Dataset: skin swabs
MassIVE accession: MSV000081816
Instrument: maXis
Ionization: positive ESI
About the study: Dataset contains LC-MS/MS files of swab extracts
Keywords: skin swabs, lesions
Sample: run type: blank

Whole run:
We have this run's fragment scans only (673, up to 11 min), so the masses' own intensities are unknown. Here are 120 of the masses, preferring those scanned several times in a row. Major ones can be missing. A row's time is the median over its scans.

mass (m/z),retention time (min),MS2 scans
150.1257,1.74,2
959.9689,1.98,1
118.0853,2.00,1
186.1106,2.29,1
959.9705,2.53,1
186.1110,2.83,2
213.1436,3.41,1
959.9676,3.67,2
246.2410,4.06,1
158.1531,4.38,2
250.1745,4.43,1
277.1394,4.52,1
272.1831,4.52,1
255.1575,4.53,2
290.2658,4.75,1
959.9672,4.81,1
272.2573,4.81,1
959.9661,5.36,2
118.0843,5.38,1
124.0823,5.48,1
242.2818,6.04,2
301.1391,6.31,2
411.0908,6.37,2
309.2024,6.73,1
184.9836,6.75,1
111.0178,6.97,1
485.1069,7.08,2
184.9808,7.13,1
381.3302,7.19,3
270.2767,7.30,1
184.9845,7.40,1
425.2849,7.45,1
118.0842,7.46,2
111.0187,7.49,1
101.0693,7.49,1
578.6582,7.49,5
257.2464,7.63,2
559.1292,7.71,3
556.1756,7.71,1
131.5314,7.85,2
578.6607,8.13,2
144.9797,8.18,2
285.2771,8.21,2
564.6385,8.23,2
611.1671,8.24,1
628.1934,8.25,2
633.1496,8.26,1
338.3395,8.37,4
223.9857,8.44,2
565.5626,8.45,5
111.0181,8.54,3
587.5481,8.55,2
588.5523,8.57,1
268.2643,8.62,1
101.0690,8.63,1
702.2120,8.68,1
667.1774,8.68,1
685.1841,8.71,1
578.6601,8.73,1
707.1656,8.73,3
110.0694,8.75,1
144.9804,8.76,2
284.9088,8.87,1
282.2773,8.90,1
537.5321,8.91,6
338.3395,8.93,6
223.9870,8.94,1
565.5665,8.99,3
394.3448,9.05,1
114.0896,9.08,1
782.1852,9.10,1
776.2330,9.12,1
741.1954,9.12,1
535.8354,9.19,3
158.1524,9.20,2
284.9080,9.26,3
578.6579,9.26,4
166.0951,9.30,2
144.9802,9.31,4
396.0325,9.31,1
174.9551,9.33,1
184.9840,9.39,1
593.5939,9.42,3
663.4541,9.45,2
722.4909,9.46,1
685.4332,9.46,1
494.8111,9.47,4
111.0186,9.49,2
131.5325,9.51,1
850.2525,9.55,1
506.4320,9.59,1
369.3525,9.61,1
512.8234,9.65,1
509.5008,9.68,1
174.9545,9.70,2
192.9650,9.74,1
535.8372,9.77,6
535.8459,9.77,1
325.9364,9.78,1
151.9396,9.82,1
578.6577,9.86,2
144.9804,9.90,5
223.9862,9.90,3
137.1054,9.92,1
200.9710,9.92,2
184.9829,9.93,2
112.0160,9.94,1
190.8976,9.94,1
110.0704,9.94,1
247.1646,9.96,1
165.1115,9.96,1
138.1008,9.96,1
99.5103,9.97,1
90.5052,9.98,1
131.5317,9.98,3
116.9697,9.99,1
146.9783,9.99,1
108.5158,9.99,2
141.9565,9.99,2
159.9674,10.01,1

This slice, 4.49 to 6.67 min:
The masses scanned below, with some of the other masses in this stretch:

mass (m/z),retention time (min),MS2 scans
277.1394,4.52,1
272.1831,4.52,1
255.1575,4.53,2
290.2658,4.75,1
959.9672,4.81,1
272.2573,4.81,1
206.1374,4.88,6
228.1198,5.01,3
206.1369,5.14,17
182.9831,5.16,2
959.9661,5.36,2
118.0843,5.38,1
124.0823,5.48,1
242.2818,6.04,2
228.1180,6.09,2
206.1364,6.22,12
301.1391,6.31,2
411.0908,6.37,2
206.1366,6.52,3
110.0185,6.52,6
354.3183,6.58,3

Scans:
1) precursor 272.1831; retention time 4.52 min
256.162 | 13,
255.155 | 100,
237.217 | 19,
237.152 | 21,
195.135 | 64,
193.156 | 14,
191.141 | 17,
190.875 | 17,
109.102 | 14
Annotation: Best ion formula, uncertain: C14H26NO4+. Another ion of the same compound would help confirm this.

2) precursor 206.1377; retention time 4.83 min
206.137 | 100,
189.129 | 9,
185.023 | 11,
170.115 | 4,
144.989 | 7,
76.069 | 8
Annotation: Composition C9H20NO4+; not identified further. A better scan would help confirm this.

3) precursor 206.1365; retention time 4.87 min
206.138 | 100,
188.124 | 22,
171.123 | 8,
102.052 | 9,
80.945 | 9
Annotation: Composition C9H20NO4+; not identified further. A better scan would help confirm this.

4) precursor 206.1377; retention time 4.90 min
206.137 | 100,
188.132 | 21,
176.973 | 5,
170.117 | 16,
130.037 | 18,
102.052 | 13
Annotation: Likely formula C9H19NO4 ([M+H]+, ion C9H20NO4+).

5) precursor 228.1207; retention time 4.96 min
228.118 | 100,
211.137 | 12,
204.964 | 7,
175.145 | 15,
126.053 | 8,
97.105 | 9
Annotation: Composition C9H19NNaO4+; not identified further. Another ion of the same compound would help confirm this.

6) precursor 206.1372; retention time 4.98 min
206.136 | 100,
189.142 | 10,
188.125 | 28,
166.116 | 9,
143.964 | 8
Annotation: Composition C9H20NO4+; not identified further. A better scan would help confirm this.

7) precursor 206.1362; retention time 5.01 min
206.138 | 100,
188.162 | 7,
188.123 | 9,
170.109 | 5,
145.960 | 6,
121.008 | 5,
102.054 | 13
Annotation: Best ion formula, uncertain: C9H20NO4+. A better scan would help confirm this.

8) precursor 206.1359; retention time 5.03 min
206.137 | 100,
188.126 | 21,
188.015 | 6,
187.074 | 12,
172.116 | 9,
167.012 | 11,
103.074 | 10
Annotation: Composition C9H20NO4+; not identified further. A better scan would help confirm this.

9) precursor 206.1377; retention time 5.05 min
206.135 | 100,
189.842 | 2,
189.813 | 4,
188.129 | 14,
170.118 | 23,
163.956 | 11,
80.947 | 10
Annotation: Losses from the precursor: H2O to 188.129, 2 H2O to 170.118. No confident formula. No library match.

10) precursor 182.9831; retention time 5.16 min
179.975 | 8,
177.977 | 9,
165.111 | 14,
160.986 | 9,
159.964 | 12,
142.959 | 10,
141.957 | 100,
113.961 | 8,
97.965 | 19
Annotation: Likely inorganic or metal-containing ion.

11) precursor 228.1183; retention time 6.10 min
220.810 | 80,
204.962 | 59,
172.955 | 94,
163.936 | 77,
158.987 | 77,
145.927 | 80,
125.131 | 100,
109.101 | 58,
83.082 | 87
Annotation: Best ion formula, uncertain: C9H19NNaO4+. Another ion of the same compound would help confirm this.

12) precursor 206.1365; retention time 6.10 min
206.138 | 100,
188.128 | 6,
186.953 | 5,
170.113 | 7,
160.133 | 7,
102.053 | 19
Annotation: Best ion formula, uncertain: C9H20NO4+.
Peaks: 206.138 C9H20NO4+ (precursor); 188.128 C9H18NO3+ (H2O lost); 160.133 C8H18NO2+ (CH2O2 lost); 102.053 C4H8NO2+
Possible structures for C9H19NO4 [M+H]+ (probability): Dexpanthenol, CC(C)(CO)C(O)C(=O)NCCCO: 0.29; CC(C)CC(NC(C)C(O)O)C(=O)O: 0.18; none of these: 0.53

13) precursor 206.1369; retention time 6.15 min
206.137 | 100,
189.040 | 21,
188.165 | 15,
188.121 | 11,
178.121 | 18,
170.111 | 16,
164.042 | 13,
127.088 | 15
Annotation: Composition C9H20NO4+; not identified further. A better scan would help confirm this.

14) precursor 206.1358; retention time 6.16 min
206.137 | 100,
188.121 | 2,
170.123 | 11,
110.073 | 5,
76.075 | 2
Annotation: Composition C9H20NO4+; not identified further. A better scan would help confirm this.

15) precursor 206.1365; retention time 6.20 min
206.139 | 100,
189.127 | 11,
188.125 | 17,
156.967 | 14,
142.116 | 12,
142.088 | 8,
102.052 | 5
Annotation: Composition C9H20NO4+; not identified further. A better scan would help confirm this.

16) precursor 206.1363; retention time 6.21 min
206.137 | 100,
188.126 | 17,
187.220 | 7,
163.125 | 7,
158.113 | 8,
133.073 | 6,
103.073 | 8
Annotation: [M+H]+ of C9H19NO4; best candidate, uncertain: Dexpanthenol, CC(C)(CO)C(O)C(=O)NCCCO. A better scan would help confirm this.
Peaks: 206.137 C9H20NO4+ (precursor); 188.126 C9H18NO3+ (H2O lost); 103.073 C5H11O2+
Possible structures for C9H19NO4 [M+H]+ (probability): Dexpanthenol, CC(C)(CO)C(O)C(=O)NCCCO: 0.67; none of these: 0.33

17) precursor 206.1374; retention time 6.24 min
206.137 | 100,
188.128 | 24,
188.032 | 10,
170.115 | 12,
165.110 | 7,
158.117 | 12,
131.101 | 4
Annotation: Best ion formula, uncertain: C9H20NO4+.
Peaks: 206.137 C9H20NO4+ (precursor); 188.128 C9H18NO3+ (H2O lost); 165.110 C7H17O4+ (C2H3N lost); 158.117 C8H16NO2+ (CH4O2 lost)

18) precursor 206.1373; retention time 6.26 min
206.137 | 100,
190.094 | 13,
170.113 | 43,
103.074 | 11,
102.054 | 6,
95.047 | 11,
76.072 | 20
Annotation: Composition C9H20NO4+; not identified further. A better scan would help confirm this.

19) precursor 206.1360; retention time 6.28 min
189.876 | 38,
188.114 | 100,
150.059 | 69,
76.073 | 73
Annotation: Composition C9H20NO4+; not identified further. A better scan would help confirm this.

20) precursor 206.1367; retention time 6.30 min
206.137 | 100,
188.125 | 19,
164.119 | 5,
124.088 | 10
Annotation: Composition C9H20NO4+; not identified further. A better scan would help confirm this.

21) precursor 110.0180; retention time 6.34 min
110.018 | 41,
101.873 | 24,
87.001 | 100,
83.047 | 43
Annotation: Likely inorganic or metal-containing ion. A better scan would help confirm this.

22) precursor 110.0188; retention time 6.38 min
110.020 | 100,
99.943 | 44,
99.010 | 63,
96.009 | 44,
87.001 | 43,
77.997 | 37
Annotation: Likely inorganic or metal-containing ion. A better scan would help confirm this.

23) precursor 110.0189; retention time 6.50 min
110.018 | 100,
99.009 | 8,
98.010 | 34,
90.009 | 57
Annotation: Likely inorganic or metal-containing ion. A better scan would help confirm this.

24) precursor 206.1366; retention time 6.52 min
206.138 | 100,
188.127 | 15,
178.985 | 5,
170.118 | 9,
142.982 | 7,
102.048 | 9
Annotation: Likely formula C9H19NO4 ([M+H]+, ion C9H20NO4+). A better scan would help confirm this.
Peaks: 206.138 C9H20NO4+ (precursor); 188.127 C9H18NO3+ (H2O lost); 170.118 C9H16NO2+ (2 H2O lost)
Possible structures for C9H19NO4 [M+H]+ (probability): Dexpanthenol, CC(C)(CO)C(O)C(=O)NCCCO: 0.26; none of these: 0.74

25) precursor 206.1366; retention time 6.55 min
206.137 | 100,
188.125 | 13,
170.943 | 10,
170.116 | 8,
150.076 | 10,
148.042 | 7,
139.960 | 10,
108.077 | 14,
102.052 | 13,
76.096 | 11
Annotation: Composition C9H20NO4+; not identified further. A better scan would help confirm this.

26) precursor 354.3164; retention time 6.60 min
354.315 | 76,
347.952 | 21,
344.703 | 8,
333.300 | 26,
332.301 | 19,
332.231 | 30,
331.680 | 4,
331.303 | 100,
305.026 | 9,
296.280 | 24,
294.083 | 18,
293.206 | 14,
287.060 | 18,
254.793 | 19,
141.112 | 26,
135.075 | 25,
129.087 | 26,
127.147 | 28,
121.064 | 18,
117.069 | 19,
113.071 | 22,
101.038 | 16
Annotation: Best ion formula, uncertain: C23H41NNa+. Another ion of the same compound would help confirm this. Some main peaks are unassigned, so the spectrum may be mixed.

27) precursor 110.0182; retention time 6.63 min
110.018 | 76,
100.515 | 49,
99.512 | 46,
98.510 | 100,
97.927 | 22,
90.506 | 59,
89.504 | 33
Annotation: Likely inorganic or metal-containing ion. A better scan would help confirm this.

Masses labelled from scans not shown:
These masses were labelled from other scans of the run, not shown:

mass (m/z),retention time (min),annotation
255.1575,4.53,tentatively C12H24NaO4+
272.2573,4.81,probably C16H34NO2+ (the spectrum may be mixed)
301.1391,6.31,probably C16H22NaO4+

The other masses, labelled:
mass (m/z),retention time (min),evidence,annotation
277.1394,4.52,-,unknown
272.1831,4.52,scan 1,tentatively C14H26NO4+
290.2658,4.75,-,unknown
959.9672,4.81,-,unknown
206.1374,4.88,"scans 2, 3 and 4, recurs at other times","probably C9H19NO4 [M+H]+ (perhaps background, or a peak's tail)"
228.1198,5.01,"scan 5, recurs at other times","probably C9H19NNaO4+ (perhaps background, or a peak's tail)"
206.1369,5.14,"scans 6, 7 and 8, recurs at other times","probably C9H20NO4+ (perhaps background, or a peak's tail)"
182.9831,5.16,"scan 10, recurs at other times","probably an inorganic or metal-containing ion (perhaps background, or a peak's tail)"
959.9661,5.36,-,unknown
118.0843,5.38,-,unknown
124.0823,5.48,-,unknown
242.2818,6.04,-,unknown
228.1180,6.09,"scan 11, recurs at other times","tentatively C9H19NNaO4+ (perhaps background, or a peak's tail)"
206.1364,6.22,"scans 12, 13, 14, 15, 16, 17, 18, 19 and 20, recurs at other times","tentatively Dexpanthenol, C9H19NO4 [M+H]+ (perhaps background, or a peak's tail)"
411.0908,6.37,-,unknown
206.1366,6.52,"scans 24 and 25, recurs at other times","probably C9H19NO4 [M+H]+ (perhaps background, or a peak's tail)"
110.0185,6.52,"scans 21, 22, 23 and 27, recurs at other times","probably an inorganic or metal-containing ion (perhaps background, or a peak's tail)"
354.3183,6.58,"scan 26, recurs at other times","tentatively C23H41NNa+ (the spectrum may be mixed) (perhaps background, or a peak's tail)"